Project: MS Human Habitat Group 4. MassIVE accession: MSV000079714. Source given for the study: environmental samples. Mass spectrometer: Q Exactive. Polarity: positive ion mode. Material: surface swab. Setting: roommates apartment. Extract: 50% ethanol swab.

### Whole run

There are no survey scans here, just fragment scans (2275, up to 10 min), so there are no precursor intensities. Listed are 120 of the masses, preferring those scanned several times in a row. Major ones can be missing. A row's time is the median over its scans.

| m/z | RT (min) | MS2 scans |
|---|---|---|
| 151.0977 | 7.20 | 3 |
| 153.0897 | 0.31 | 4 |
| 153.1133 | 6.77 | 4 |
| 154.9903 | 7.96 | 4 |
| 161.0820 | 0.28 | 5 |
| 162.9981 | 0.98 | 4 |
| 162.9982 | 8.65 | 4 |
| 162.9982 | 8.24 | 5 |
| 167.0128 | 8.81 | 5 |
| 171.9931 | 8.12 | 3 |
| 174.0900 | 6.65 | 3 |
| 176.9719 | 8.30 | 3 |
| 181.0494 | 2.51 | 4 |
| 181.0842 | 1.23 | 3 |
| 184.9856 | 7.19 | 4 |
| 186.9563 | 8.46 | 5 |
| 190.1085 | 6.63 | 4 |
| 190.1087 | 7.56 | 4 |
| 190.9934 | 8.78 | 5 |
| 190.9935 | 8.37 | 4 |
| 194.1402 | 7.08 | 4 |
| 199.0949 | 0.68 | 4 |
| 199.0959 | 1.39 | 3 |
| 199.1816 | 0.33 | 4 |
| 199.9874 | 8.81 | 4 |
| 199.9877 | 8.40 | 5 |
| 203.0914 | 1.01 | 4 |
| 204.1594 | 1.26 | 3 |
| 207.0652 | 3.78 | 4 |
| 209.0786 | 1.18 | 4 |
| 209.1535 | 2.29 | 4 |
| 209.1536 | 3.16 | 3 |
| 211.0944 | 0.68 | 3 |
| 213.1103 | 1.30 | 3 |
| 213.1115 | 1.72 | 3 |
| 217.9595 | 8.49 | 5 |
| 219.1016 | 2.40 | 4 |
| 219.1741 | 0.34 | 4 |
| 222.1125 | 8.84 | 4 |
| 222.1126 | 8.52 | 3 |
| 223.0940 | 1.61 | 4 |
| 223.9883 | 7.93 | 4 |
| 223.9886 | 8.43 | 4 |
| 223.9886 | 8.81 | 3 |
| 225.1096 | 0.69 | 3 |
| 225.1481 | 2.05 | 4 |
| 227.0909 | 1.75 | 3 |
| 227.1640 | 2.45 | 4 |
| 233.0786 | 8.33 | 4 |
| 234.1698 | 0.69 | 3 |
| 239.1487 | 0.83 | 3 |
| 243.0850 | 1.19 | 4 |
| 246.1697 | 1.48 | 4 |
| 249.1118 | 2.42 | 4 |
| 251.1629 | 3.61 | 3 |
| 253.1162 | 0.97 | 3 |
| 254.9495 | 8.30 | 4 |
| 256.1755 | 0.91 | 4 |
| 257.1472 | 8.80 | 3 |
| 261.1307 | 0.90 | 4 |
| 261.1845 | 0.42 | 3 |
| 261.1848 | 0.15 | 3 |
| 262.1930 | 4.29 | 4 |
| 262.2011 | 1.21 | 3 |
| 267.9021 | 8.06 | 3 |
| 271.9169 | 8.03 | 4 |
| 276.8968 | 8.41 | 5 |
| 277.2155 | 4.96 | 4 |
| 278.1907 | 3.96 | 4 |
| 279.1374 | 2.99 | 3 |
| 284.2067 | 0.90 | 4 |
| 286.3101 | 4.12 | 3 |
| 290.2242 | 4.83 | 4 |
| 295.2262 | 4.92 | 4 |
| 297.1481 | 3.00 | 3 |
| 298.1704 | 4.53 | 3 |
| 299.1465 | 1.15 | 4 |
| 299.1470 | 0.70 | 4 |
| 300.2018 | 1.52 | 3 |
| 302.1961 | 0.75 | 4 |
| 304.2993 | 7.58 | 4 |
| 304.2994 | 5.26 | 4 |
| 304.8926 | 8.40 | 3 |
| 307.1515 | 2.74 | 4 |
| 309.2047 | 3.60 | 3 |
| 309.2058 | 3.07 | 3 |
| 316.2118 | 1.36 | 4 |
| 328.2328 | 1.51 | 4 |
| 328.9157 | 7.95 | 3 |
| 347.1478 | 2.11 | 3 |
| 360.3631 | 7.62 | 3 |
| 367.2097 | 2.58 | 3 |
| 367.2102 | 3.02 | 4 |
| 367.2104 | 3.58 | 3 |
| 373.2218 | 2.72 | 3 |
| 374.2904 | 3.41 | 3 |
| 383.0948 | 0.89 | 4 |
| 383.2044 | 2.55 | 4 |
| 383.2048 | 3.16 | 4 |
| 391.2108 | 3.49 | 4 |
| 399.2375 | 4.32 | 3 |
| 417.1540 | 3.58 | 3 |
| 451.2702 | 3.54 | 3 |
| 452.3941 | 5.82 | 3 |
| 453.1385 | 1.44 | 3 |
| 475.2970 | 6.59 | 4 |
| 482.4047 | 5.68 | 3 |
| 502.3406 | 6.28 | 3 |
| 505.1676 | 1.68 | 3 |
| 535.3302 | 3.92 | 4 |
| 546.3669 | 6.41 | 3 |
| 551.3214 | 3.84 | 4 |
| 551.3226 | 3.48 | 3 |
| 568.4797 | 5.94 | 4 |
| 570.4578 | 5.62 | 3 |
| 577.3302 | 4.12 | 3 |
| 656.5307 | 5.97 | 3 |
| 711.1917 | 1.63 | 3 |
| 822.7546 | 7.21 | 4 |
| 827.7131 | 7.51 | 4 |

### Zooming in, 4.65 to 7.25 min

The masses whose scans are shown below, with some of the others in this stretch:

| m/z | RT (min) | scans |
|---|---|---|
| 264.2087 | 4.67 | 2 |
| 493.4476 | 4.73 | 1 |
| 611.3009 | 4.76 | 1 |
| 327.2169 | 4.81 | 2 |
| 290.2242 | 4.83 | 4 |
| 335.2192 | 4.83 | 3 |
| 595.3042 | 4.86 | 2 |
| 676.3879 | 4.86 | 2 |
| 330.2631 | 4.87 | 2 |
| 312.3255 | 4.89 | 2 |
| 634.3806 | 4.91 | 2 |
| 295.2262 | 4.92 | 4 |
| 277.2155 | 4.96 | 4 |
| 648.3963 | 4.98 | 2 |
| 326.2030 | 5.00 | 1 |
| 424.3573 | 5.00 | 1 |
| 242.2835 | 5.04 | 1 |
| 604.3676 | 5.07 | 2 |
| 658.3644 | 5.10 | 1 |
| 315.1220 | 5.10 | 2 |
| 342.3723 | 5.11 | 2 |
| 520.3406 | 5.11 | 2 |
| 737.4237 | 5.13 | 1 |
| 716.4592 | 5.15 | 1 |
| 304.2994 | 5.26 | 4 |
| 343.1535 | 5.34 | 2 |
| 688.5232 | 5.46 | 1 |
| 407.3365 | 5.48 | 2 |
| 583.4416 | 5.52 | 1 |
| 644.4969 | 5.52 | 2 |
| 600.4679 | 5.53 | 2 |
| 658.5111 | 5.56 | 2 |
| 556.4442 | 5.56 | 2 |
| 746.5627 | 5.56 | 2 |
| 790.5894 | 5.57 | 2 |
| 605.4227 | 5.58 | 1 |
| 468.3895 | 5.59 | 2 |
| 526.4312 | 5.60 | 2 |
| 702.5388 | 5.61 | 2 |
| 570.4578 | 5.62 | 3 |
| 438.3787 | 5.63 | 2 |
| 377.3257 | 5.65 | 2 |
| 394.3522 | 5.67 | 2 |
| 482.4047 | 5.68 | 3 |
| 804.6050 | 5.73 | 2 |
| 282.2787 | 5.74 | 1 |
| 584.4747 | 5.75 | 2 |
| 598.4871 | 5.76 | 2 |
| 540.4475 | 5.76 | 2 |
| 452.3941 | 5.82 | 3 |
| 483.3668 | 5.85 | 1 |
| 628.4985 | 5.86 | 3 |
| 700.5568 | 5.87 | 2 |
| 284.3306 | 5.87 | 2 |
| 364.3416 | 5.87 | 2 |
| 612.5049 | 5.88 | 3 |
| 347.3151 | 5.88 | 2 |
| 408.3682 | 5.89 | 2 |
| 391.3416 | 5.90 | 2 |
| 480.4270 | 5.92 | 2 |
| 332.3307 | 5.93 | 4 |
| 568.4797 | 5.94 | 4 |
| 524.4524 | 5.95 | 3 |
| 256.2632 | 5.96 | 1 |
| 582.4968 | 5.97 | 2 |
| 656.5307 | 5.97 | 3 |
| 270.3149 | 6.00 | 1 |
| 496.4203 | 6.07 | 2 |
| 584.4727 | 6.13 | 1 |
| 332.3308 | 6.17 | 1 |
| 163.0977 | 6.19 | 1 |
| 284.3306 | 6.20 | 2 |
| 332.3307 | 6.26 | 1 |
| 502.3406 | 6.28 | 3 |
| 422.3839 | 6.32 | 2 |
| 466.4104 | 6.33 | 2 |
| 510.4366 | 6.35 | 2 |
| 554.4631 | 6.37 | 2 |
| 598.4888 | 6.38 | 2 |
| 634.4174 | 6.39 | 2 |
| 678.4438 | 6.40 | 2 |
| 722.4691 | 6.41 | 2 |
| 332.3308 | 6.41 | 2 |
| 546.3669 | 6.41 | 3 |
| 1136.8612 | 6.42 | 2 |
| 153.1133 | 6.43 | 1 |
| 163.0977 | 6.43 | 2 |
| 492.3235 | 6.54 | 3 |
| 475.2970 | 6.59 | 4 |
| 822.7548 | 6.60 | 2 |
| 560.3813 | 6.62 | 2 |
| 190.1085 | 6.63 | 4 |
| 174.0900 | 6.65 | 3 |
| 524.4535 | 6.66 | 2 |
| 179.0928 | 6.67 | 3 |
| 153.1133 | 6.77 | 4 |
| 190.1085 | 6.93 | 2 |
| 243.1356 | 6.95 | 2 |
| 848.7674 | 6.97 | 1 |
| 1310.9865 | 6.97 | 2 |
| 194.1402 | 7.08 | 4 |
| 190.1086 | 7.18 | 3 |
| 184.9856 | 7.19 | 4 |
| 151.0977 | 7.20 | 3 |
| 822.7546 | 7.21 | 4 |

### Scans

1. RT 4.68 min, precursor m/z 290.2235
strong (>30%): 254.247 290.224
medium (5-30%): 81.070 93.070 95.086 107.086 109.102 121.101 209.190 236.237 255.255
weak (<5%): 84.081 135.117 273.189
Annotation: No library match. No formula scored well. Losses from the precursor: HCl to 254.247. Fragments with one fitting formula: 135.117 C10H15+, 121.101 C9H13+, 109.102 C8H13+, 107.086 C8H11+, 95.086 C7H11+, 93.070 C7H9+, 84.081 C5H10N+, 81.070 C6H9+.

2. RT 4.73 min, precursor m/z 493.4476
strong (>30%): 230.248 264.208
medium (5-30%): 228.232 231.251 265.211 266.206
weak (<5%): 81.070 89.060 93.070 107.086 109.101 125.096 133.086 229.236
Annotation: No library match. Candidate ion formulas, none certain: C29H57N4O2+ 0.17.

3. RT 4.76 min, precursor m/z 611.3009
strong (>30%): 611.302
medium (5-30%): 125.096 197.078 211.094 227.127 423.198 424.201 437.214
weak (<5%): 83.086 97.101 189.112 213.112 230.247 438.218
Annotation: Tentative composition C29H48NaO12+.
Peak formulas, by exact mass: 611.302 = C29H48NaO12+ precursor | 437.214 = C21H34NaO8+ | 423.198 = C20H32NaO8+ | 227.127 = C12H19O4+ | 213.112 = C11H17O4+ | 211.094 = C9H16NaO4+ | 197.078 = C8H14NaO4+ | 189.112 = C9H17O4+ | 97.101 = C7H13+ | 83.086 = C6H11+

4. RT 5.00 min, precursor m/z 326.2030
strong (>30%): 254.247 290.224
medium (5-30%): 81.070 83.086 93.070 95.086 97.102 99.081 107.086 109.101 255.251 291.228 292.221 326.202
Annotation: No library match. No formula scored well. Fragments with one fitting formula: 109.101 C8H13+, 107.086 C8H11+, 99.081 C6H11O+, 97.102 C7H13+, 95.086 C7H11+, 93.070 C7H9+, 83.086 C6H11+, 81.070 C6H9+.

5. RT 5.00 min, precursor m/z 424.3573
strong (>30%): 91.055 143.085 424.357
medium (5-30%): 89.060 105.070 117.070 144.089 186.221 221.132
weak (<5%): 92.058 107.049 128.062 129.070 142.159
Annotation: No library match. Candidate ion formulas, none certain: C29H46NO+ 0.84. Top candidate: [M+H]+ of C29H45NO. Under C29H46NO+: assigned product ions: 221.132 C17H17+, 186.221 C12H28N+, 143.085 C11H11+, 142.159 C9H20N+, 129.070 C10H9+, 117.070 C9H9+, 107.049 C7H7O+, 105.070 C8H9+, 91.055 C7H7+.

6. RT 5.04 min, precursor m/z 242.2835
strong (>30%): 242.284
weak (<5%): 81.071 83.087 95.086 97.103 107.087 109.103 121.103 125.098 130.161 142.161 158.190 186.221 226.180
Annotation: Composition C16H36N+; not identified further. A better scan would help confirm this.

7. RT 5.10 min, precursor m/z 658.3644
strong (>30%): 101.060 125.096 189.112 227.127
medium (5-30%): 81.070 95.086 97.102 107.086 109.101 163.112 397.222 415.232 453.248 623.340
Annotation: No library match. No formula scored well. Fragments with one fitting formula: 163.112 C11H15O+, 109.101 C8H13+, 107.086 C8H11+, 101.060 C5H9O2+, 97.102 C7H13+, 95.086 C7H11+, 81.070 C6H9+.

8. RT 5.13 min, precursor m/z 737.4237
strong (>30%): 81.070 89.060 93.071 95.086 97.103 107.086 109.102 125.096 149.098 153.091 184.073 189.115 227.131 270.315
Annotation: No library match. No formula scored well. Fragments with one fitting formula: 109.102 C8H13+, 107.086 C8H11+, 95.086 C7H11+, 89.060 C4H9O2+, 81.070 C6H9+.

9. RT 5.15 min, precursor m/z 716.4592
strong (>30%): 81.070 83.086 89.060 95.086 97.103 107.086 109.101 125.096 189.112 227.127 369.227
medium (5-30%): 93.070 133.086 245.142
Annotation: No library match. Candidate ion formulas, none certain: C37H66NO12+ 0.18. Fragments with one fitting formula: 133.086 C6H13O3+, 109.101 C8H13+, 107.086 C8H11+, 95.086 C7H11+, 93.070 C7H9+, 89.060 C4H9O2+, 83.086 C6H11+, 81.070 C6H9+.

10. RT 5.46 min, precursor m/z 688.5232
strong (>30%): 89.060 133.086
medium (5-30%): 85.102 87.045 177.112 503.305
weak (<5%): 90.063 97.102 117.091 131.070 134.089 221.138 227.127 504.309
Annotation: C34H74NO12+; most likely C34H70O12 as [M+NH4]+. No structure assigned. Likely class: Organooxygen compounds.
Ranked candidates for C34H70O12 [M+NH4]+: CCCCCCCCCCCCOCCOCCOCCOCCOCCOCCOCCOCCOCCOCCOCCO (36%) | CCCCCCCCCCC(C)OCCOCCOCCOCCOCCOCCOCCOCCOCCOCCOCCO (in silico) (4%) | other (60%)
Peak formulas, by exact mass: 503.305 = C22H47O12+ | 177.112 = C8H17O4+ | 133.086 = C6H13O3+ | 89.060 = C4H9O2+ | 87.045 = C4H7O2+ | 85.102 = C6H13+

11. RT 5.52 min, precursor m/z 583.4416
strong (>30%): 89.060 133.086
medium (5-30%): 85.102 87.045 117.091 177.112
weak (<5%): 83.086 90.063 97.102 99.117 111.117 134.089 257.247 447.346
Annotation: Likely Polidocanol, CCCCCCCCCCCCOCCOCCOCCOCCOCCOCCOCCOCCOCCO or a close isomer (C30H62O10, [M+H]+). Likely class: Organooxygen compounds.
Peak formulas, by exact mass: 177.112 = C8H17O4+ | 133.086 = C6H13O3+ | 117.091 = C6H13O2+ | 89.060 = C4H9O2+ | 87.045 = C4H7O2+ | 85.102 = C6H13+

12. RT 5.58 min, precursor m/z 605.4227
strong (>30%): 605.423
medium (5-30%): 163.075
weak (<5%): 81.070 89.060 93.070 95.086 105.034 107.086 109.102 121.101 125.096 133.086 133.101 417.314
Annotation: Comes out with scan 11, and together they fit one molecule, C30H62O10, as [M+H]+ there and [M+Na]+ here. Likely Polidocanol, CCCCCCCCCCCCOCCOCCOCCOCCOCCOCCOCCOCCOCCO or a close isomer (C30H62O10, [M+Na]+). Likely class: Organooxygen compounds. This ion alone may not settle the call.
Peak formulas, by exact mass: 605.423 = C30H62NaO10+ precursor | 163.075 = C10H11O2+ | 133.101 = C10H13+ | 133.086 = C6H13O3+ | 121.101 = C9H13+ | 109.102 = C8H13+ | 107.086 = C8H11+ | 105.034 = C7H5O+ | 95.086 = C7H11+ | 93.070 = C7H9+ | 89.060 = C4H9O2+ | 81.070 = C6H9+

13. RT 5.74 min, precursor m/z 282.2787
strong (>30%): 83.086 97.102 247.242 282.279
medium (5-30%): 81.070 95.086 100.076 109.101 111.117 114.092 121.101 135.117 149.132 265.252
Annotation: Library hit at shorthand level: FA 18:1 amide | C18H35NO | [M+H]+. Class: fatty acid amide.
Peak formulas, by exact mass: 282.279 = C18H36NO+ precursor | 265.252 = C18H33O+ | 247.242 = C18H31+ | 149.132 = C11H17+ | 135.117 = C10H15+ | 121.101 = C9H13+ | 114.092 = C6H12NO+ | 111.117 = C8H15+ | 109.101 = C8H13+ | 100.076 = C5H10NO+ | 97.102 = C7H13+ | 95.086 = C7H11+ | 83.086 = C6H11+ | 81.070 = C6H9+

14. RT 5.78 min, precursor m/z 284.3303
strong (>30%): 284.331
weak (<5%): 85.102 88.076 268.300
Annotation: Tentative composition C19H42N+. A better scan would help confirm this.

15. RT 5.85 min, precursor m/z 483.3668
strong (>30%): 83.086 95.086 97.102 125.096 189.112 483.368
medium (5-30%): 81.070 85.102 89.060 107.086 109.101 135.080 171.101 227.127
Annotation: Composition C28H51O6+; not identified further. Possibly formed in the source.
Peak formulas, by exact mass: 483.368 = C28H51O6+ precursor | 227.127 = C12H19O4+ | 189.112 = C9H17O4+ | 171.101 = C9H15O3+ | 135.080 = C9H11O+ | 109.101 = C8H13+ | 107.086 = C8H11+ | 97.102 = C7H13+ | 95.086 = C7H11+ | 85.102 = C6H13+ | 83.086 = C6H11+ | 81.070 = C6H9+

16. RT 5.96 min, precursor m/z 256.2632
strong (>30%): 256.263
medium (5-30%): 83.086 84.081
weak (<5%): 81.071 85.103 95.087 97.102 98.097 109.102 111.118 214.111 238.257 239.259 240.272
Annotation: C16H34NO+; most likely C16H33NO as [M+H]+. No structure assigned.
Peak formulas, by exact mass: 256.263 = C16H34NO+ precursor | 109.102 = C8H13+ | 98.097 = C6H12N+ | 97.102 = C7H13+ | 84.081 = C5H10N+ | 83.086 = C6H11+

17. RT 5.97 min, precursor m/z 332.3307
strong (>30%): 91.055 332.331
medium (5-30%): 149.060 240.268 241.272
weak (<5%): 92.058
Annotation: Composition C23H42N+; not identified further. Likely class: Benzene and substituted derivatives.
Peak formulas, by exact mass: 332.331 = C23H42N+ precursor | 240.268 = C16H34N+ | 91.055 = C7H7+

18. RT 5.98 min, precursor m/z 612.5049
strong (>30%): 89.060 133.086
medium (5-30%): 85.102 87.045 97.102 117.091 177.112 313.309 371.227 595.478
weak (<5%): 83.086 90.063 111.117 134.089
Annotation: C32H70NO9+; most likely C32H66O9 as [M+NH4]+. No structure assigned. Likely class: Organooxygen compounds.
Ranked candidates for C32H66O9 [M+NH4]+: CCCCCCCCCCCCCCCCOCCOCCOCCOCCOCCOCCOCCOCCO (53%) | other (47%)
Peak formulas, by exact mass: 595.478 = C32H67O9+ | 371.227 = C16H35O9+ | 313.309 = C20H41O2+ | 117.091 = C6H13O2+ | 97.102 = C7H13+ | 87.045 = C4H7O2+ | 85.102 = C6H13+ | 83.086 = C6H11+

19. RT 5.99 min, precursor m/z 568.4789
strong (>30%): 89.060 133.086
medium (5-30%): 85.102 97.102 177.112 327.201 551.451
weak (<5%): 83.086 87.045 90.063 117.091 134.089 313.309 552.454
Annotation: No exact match. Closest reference: Polidocanol, CCCCCCCCCCCCOCCOCCOCCOCCOCCOCCOCCOCCOCCO ([M+NH4]+ 600.4681), shifted by -31.9898 (-O2). 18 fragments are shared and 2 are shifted. Formula C30H62O8, [M+NH4]+. Treat the relationship as a lead only.
Peak formulas, by exact mass: 551.451 = C30H63O8+ | 327.201 = C14H31O8+ | 117.091 = C6H13O2+ | 97.102 = C7H13+ | 87.045 = C4H7O2+ | 85.102 = C6H13+ | 83.086 = C6H11+

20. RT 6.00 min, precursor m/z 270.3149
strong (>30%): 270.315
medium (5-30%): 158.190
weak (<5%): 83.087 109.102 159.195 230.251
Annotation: Composition C18H40N+; not identified further. Likely class: Organonitrogen compounds.
Peak formulas, by exact mass: 270.315 = C18H40N+ precursor | 158.190 = C10H24N+

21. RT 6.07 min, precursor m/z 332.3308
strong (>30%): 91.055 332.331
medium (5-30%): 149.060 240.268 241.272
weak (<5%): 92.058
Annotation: Composition C23H42N+; not identified further. Likely class: Benzene and substituted derivatives.
Peak formulas, by exact mass: 332.331 = C23H42N+ precursor | 240.268 = C16H34N+ | 91.055 = C7H7+

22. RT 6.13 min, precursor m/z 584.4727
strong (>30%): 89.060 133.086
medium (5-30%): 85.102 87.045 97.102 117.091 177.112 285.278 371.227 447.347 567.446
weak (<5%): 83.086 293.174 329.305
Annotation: Composition C30H66NO9+; not identified further. Likely class: Organooxygen compounds.
Peak formulas, by exact mass: 567.446 = C30H63O9+ | 371.227 = C16H35O9+ | 293.174 = C17H25O4+ | 285.278 = C18H37O2+ | 177.112 = C8H17O4+ | 133.086 = C6H13O3+ | 117.091 = C6H13O2+ | 97.102 = C7H13+ | 89.060 = C4H9O2+ | 87.045 = C4H7O2+ | 85.102 = C6H13+ | 83.086 = C6H11+

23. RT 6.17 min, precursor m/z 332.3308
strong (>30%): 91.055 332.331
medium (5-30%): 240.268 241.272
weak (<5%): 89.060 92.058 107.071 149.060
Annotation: Composition C23H42N+; not identified further. Likely class: Benzene and substituted derivatives.
Peak formulas, by exact mass: 332.331 = C23H42N+ precursor | 240.268 = C16H34N+ | 91.055 = C7H7+

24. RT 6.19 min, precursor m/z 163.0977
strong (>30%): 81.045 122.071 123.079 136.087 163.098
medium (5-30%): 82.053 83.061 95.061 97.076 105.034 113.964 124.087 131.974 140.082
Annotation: Composition C8H11N4+; not identified further.
Peak formulas, by exact mass: 163.098 = C8H11N4+ precursor | 136.087 = C7H10N3+ | 124.087 = C6H10N3+ | 122.071 = C6H8N3+ | 97.076 = C5H9N2+ | 95.061 = C5H7N2+ | 83.061 = C4H7N2+ | 81.045 = C4H5N2+

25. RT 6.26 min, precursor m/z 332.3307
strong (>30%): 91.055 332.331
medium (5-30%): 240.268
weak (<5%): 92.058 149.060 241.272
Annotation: Composition C23H42N+; not identified further. Likely class: Benzene and substituted derivatives.
Peak formulas, by exact mass: 332.331 = C23H42N+ precursor | 240.268 = C16H34N+ | 91.055 = C7H7+

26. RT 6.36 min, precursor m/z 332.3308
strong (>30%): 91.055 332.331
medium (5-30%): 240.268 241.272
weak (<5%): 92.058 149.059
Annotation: Composition C23H42N+; not identified further. Likely class: Benzene and substituted derivatives.
Peak formulas, by exact mass: 332.331 = C23H42N+ precursor | 240.268 = C16H34N+ | 91.055 = C7H7+

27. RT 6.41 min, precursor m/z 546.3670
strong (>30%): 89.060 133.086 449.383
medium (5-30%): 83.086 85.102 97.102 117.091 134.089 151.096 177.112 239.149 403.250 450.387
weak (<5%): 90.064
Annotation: C25H56NO9S+; most likely C25H52O9S as [M+NH4]+. No structure assigned. Likely class: Organic sulfuric acids and derivatives.
Ranked candidates for C25H52O9S [M+NH4]+: CCCCCCCCCCCCCCCOCCOCCOCCOCCOCCOS(=O)(=O)O (47%) | other (53%)
Peak formulas, by exact mass: 449.383 = C25H53O6+ | 239.149 = C10H23O6+ | 177.112 = C8H17O4+ | 151.096 = C6H15O4+ | 133.086 = C6H13O3+ | 117.091 = C6H13O2+ | 97.102 = C7H13+ | 89.060 = C4H9O2+ | 85.102 = C6H13+ | 83.086 = C6H11+

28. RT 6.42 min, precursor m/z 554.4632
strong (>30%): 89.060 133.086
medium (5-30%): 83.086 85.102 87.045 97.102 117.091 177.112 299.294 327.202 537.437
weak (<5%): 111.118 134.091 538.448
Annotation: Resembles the [M+NH4]+ spectrum of Polidocanol (CCCCCCCCCCCCOCCOCCOCCOCCOCCOCCOCCOCCOCCO, m/z 600.4681); the precursor differs by -CH2O2. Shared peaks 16, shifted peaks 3. Likely C29H60O8, observed as [M+NH4]+. The link is tentative.
Peak formulas, by exact mass: 537.437 = C29H61O8+ | 327.202 = C14H31O8+ | 117.091 = C6H13O2+ | 97.102 = C7H13+ | 85.102 = C6H13+ | 83.086 = C6H11+

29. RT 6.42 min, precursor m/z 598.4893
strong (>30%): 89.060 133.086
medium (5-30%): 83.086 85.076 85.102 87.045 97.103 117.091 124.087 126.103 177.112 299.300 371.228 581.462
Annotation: Tentative composition C31H68NO9+.
Peak formulas, by exact mass: 581.462 = C31H65O9+ | 371.228 = C16H35O9+ | 117.091 = C6H13O2+ | 87.045 = C4H7O2+ | 85.102 = C6H13+ | 83.086 = C6H11+

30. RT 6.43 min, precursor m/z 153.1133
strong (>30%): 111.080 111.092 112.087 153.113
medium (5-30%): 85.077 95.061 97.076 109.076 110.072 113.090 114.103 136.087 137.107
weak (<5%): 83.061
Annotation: Composition C7H13N4+; not identified further.
Peak formulas, by exact mass: 153.113 = C7H13N4+ precursor | 136.087 = C7H10N3+ | 114.103 = C5H12N3+ | 112.087 = C5H10N3+ | 111.092 = C6H11N2+ | 110.072 = C5H8N3+ | 109.076 = C6H9N2+ | 97.076 = C5H9N2+ | 95.061 = C5H7N2+ | 85.077 = C4H9N2+ | 83.061 = C4H7N2+

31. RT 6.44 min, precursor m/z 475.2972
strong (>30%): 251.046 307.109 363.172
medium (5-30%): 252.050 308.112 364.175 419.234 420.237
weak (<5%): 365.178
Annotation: C28H44O4P+; most likely C28H43O4P as [M+H]+. No structure assigned. Likely class: Organic phosphoric acids and derivatives.
Peak formulas, by exact mass: 419.234 = C24H36O4P+ | 363.172 = C20H28O4P+ | 307.109 = C16H20O4P+ | 251.046 = C12H12O4P+

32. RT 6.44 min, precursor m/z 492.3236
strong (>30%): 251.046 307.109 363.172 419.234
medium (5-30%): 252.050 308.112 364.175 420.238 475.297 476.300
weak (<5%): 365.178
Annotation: Appears at about the same time as scan 31, and the two masses fit one molecule, C28H43O4P, as [M+H]+ there and [M+NH4]+ here. [M+NH4]+ of C28H43O4P; best candidate, uncertain: bis(2,4-ditert-butylphenyl) hydrogen phosphate, CC(C)(C)c1ccc(OP(=O)(O)Oc2ccc(C(C)(C)C)cc2C(C)(C)C)c(C(C)(C)C)c1. Likely class: Organic phosphoric acids and derivatives.
Ranked candidates for C28H43O4P [M+NH4]+: bis(2,4-ditert-butylphenyl) hydrogen phosphate, CC(C)(C)c1ccc(OP(=O)(O)Oc2ccc(C(C)(C)C)cc2C(C)(C)C)c(C(C)(C)C)c1 (64%) | bis(2,6-ditert-butylphenyl) hydrogen phosphate, CC(C)(C)c1cccc(C(C)(C)C)c1OP(=O)(O)Oc1c(C(C)(C)C)cccc1C(C)(C)C (4%) | bis(3,5-ditert-butylphenyl) hydrogen phosphate, CC(C)(C)c1cc(OP(=O)(O)Oc2cc(C(C)(C)C)cc(C(C)(C)C)c2)cc(C(C)(C)C)c1 (3%) | other (29%)
Peak formulas, by exact mass: 475.297 = C28H44O4P+ | 419.234 = C24H36O4P+ | 363.172 = C20H28O4P+ | 307.109 = C16H20O4P+ | 251.046 = C12H12O4P+

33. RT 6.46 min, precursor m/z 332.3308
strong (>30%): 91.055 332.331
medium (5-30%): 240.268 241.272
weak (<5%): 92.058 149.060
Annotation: Composition C23H42N+; not identified further. Likely class: Benzene and substituted derivatives.
Peak formulas, by exact mass: 332.331 = C23H42N+ precursor | 240.268 = C16H34N+ | 91.055 = C7H7+

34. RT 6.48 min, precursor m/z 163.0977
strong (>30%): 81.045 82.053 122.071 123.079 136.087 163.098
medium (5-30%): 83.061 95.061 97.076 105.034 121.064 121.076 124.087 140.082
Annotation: Composition C8H11N4+; not identified further.
Peak formulas, by exact mass: 163.098 = C8H11N4+ precursor | 136.087 = C7H10N3+ | 124.087 = C6H10N3+ | 122.071 = C6H8N3+ | 121.076 = C7H9N2+ | 97.076 = C5H9N2+ | 95.061 = C5H7N2+ | 83.061 = C4H7N2+ | 81.045 = C4H5N2+

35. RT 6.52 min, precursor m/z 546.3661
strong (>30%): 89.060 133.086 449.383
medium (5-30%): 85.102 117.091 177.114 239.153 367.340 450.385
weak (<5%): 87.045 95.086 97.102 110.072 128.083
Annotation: Composition C25H56NO9S+; not identified further. Likely class: Organic sulfuric acids and derivatives.
Peak formulas, by exact mass: 449.383 = C25H53O6+ | 367.340 = C24H47S+ | 239.153 = C13H21NO3+• | 177.114 = C11H15NO+• | 133.086 = C6H13O3+ | 117.091 = C6H13O2+ | 97.102 = C7H13+ | 95.086 = C7H11+ | 89.060 = C4H9O2+ | 85.102 = C6H13+

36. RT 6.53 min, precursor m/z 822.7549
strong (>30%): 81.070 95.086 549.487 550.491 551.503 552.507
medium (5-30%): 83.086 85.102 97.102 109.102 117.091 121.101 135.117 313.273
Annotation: [M+NH4]+ of TG 48:1, C51H96O6 (rule-based lipid annotation).
Peak formulas, by exact mass: 551.503 = C35H67O4+ | 549.487 = C35H65O4+ | 135.117 = C10H15+ | 121.101 = C9H13+ | 117.091 = C6H13O2+ | 109.102 = C8H13+ | 97.102 = C7H13+ | 95.086 = C7H11+ | 85.102 = C6H13+ | 83.086 = C6H11+ | 81.070 = C6H9+

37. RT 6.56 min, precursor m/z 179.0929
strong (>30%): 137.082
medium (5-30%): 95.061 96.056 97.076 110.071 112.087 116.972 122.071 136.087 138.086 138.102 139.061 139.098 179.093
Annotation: Composition C8H11N4O+; not identified further.
Peak formulas, by exact mass: 179.093 = C8H11N4O+ precursor | 139.061 = C5H7N4O+ | 137.082 = C6H9N4+ | 136.087 = C7H10N3+ | 122.071 = C6H8N3+ | 112.087 = C5H10N3+ | 110.071 = C5H8N3+ | 97.076 = C5H9N2+ | 96.056 = C4H6N3+ | 95.061 = C5H7N2+

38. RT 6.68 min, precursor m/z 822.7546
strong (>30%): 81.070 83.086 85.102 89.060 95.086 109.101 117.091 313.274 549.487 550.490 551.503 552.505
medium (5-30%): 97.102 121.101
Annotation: [M+NH4]+ of TG 48:1, C51H96O6 (rule-based lipid annotation).
Peak formulas, by exact mass: 551.503 = C35H67O4+ | 549.487 = C35H65O4+ | 313.274 = C19H37O3+ | 121.101 = C9H13+ | 117.091 = C6H13O2+ | 109.101 = C8H13+ | 97.102 = C7H13+ | 95.086 = C7H11+ | 85.102 = C6H13+ | 83.086 = C6H11+ | 81.070 = C6H9+

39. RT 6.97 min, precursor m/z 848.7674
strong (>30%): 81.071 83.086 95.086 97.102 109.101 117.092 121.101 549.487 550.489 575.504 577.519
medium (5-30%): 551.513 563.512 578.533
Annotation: Composition C53H102NO6+; not identified further. Likely class: Glycerolipids.
Peak formulas, by exact mass: 577.519 = C37H69O4+ | 575.504 = C37H67O4+ | 549.487 = C35H65O4+ | 121.101 = C9H13+ | 109.101 = C8H13+ | 97.102 = C7H13+ | 95.086 = C7H11+ | 83.086 = C6H11+

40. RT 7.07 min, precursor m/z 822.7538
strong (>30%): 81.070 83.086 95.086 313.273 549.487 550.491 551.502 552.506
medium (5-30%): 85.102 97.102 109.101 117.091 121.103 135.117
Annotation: Lipid: TG 48:1 (C51H96O6, [M+NH4]+). Only the total of carbons and double bonds is known.
Peak formulas, by exact mass: 551.502 = C35H67O4+ | 549.487 = C35H65O4+ | 313.273 = C19H37O3+ | 135.117 = C10H15+ | 117.091 = C6H13O2+ | 109.101 = C8H13+ | 97.102 = C7H13+ | 95.086 = C7H11+ | 85.102 = C6H13+ | 83.086 = C6H11+ | 81.070 = C6H9+

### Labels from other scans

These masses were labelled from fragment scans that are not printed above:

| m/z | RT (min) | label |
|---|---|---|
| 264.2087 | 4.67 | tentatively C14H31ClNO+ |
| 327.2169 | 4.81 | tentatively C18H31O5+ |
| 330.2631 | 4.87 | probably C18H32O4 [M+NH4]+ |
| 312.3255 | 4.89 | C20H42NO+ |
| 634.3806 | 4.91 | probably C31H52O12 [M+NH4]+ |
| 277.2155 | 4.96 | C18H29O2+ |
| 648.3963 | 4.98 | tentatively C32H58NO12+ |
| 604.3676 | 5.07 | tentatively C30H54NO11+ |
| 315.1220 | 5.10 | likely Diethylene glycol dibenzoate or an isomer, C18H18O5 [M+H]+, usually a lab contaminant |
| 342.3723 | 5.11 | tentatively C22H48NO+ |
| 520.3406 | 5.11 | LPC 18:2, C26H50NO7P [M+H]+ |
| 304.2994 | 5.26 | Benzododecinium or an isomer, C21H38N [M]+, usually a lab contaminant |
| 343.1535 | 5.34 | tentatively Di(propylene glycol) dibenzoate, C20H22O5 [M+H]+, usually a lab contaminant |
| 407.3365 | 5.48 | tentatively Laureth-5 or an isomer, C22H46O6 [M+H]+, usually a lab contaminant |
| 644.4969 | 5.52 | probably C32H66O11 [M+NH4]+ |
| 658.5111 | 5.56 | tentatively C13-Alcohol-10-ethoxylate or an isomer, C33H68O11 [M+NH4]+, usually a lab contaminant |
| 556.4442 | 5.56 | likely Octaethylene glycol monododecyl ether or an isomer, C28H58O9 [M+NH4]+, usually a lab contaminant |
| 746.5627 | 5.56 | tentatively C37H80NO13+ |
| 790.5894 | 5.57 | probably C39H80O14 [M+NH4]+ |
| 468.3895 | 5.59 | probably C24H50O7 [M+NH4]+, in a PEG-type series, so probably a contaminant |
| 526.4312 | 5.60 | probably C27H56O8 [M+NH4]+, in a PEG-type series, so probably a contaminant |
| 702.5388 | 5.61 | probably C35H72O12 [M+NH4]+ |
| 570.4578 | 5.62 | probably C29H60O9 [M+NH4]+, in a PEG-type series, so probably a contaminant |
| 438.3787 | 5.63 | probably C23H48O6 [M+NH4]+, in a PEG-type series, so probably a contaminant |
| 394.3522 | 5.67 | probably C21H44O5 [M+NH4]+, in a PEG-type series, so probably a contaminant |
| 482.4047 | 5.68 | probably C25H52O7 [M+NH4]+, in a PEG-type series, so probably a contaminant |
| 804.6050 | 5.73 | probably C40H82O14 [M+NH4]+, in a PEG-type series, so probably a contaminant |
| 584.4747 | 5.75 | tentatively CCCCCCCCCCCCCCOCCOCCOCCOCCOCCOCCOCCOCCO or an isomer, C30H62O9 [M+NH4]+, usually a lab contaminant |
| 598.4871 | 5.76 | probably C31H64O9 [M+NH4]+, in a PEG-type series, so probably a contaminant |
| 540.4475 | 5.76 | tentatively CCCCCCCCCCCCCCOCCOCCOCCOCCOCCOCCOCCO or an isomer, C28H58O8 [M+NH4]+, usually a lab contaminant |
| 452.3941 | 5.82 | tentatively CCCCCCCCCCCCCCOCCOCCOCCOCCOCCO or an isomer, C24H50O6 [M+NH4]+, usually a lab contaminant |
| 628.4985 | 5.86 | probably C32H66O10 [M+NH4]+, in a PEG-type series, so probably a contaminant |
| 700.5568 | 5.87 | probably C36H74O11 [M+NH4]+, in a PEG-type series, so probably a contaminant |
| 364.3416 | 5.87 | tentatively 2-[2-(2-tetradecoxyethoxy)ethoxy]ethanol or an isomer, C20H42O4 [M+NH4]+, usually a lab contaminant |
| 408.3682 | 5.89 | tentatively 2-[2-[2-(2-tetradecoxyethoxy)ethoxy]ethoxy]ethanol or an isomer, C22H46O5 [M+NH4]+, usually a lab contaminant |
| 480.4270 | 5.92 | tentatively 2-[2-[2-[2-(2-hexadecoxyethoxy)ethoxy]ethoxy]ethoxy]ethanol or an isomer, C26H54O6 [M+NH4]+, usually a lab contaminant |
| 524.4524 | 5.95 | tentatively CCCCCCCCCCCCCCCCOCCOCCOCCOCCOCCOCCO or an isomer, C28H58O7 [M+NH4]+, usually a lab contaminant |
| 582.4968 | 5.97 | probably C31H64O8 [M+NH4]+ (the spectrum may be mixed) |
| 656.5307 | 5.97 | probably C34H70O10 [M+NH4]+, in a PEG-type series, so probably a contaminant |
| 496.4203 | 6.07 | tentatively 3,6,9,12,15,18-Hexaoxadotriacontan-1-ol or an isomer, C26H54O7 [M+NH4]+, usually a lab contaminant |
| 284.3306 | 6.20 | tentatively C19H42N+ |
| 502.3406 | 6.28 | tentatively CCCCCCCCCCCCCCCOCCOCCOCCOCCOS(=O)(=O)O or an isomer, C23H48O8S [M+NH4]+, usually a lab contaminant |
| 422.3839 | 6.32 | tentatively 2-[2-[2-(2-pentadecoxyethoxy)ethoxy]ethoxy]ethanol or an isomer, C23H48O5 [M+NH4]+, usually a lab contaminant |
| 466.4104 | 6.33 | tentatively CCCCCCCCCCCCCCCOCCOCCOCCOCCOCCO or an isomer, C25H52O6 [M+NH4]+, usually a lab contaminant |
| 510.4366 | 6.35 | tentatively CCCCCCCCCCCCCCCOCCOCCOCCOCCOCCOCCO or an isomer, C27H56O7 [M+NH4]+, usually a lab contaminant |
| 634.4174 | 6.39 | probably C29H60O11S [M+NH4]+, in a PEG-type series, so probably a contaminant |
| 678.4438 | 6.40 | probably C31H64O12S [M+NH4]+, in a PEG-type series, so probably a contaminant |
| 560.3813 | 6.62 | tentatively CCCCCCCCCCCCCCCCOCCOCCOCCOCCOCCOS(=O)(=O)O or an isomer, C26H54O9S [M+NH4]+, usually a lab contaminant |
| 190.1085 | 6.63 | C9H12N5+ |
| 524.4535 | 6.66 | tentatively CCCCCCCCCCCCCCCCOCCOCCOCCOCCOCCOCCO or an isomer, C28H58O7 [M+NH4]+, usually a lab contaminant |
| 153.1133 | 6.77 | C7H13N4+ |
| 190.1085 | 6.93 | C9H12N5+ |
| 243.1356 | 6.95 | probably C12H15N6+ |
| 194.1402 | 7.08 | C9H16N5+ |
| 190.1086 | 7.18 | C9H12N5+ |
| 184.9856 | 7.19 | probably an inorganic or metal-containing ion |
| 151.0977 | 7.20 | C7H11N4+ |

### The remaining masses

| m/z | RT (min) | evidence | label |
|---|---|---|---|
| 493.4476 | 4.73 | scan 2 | unlabelled |
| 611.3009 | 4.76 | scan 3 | tentatively C29H48NaO12+ |
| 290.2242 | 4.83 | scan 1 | unlabelled |
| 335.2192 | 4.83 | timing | probably [M+Na]+ of the molecule that gives 330.2631 (C18H32O4) |
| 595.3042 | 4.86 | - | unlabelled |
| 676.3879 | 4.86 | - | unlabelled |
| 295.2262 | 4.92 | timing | probably [M+H-H2O]+ of the molecule that gives 330.2631 (C18H32O4) |
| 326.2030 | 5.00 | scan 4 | unlabelled |
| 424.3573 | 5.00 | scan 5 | unlabelled |
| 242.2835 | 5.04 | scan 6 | probably C16H36N+ |
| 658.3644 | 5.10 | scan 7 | unlabelled |
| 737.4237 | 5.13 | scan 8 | unlabelled |
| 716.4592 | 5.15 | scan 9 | unlabelled |
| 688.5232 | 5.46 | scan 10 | probably C34H70O12 [M+NH4]+ |
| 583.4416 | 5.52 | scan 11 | likely Polidocanol or an isomer, C30H62O10 [M+H]+, usually a lab contaminant |
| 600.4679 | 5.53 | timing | probably [M+NH4]+ of the molecule that gives 583.4416 (likely Polidocanol or an isomer), usually a lab contaminant |
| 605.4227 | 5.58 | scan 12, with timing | probably [M+Na]+ of the molecule that gives 583.4416 (likely Polidocanol or an isomer), usually a lab contaminant |
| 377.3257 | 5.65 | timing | probably [M+H]+ of the molecule that gives 394.3522 (C21H44O5), in a PEG-type series, so probably a contaminant |
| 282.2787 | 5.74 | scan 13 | putatively FA 18:1 amide, C18H35NO [M+H]+, usually a lab contaminant |
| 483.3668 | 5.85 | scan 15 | probably C28H51O6+ |
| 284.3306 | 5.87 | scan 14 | tentatively C19H42N+ |
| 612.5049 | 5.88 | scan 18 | probably C32H66O9 [M+NH4]+, in a PEG-type series, so probably a contaminant |
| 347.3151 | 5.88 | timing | probably [M+H]+ of the molecule that gives 364.3416 (tentatively 2-[2-(2-tetradecoxyethoxy)ethoxy]ethanol or an isomer), usually a lab contaminant |
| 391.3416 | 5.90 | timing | probably [M+H]+ of the molecule that gives 408.3682 (C22H46O5), usually a lab contaminant |
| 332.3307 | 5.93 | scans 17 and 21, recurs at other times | C23H42N+ (perhaps background, or a peak's tail) |
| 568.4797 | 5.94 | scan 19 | probably C30H62O8 [M+NH4]+, in a PEG-type series, so probably a contaminant |
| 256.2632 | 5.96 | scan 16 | probably C16H33NO [M+H]+ |
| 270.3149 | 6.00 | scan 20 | C18H40N+ |
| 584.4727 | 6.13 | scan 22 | C30H66NO9+, in a PEG-type series, so probably a contaminant |
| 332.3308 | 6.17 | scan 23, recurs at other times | C23H42N+ (perhaps background, or a peak's tail) |
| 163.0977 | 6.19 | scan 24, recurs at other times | C8H11N4+ (perhaps background, or a peak's tail) |
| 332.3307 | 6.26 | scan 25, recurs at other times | C23H42N+ (perhaps background, or a peak's tail) |
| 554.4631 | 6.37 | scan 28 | probably C29H60O8 [M+NH4]+, in a PEG-type series, so probably a contaminant |
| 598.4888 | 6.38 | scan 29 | tentatively C31H68NO9+, in a PEG-type series, so probably a contaminant |
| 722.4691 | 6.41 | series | probably an ethoxylated polymer, in a series 44.026 Da apart in neutral mass |
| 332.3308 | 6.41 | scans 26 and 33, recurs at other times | C23H42N+ (perhaps background, or a peak's tail) |
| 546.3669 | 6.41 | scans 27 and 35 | probably C25H52O9S [M+NH4]+, in a PEG-type series, so probably a contaminant |
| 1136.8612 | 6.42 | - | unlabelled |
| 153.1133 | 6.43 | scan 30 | C7H13N4+ |
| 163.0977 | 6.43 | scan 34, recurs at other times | C8H11N4+ (perhaps background, or a peak's tail) |
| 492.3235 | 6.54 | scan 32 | tentatively bis(2,4-ditert-butylphenyl) hydrogen phosphate, C28H43O4P [M+NH4]+, usually a lab contaminant |
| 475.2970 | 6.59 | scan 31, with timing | probably [M+H]+ of the molecule that gives 492.3235 (C28H43O4P), usually a lab contaminant |
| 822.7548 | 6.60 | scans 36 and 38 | TG 48:1, C51H96O6 [M+NH4]+ |
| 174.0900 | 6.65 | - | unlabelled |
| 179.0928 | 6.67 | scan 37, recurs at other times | C8H11N4O+ (perhaps background, or a peak's tail) |
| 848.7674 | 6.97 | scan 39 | C53H102NO6+ |
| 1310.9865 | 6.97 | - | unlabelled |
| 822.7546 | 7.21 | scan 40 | TG 48:1, C51H96O6 [M+NH4]+ |

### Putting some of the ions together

- At 4.87 min, 3 masses probably come from one molecule, C18H32O4: 330.2631 [M+NH4]+, 335.2192 [M+Na]+ and 295.2262 [M+H-H2O]+.
- At 5.52 min, 3 masses probably come from one molecule, likely Polidocanol or an isomer (C30H62O10), usually a lab contaminant: 583.4416 [M+H]+, 605.4227 [M+Na]+ and 600.4679 [M+NH4]+.
- At 5.67 min, 2 masses probably come from one molecule, C21H44O5, in a PEG-type series, so probably a contaminant: 394.3522 [M+NH4]+ and 377.3257 [M+H]+.
- At 5.87 min, 2 masses probably come from one molecule, tentatively 2-[2-(2-tetradecoxyethoxy)ethoxy]ethanol or an isomer (C20H42O4), usually a lab contaminant: 364.3416 [M+NH4]+ and 347.3151 [M+H]+.
- At 5.89 min, 2 masses probably come from one molecule, tentatively 2-[2-[2-(2-tetradecoxyethoxy)ethoxy]ethoxy]ethanol or an isomer (C22H46O5), usually a lab contaminant: 408.3682 [M+NH4]+ and 391.3416 [M+H]+.
- At 6.54 min, 2 masses probably come from one molecule, tentatively bis(2,4-ditert-butylphenyl) hydrogen phosphate (C28H43O4P), usually a lab contaminant: 492.3235 [M+NH4]+ and 475.2970 [M+H]+.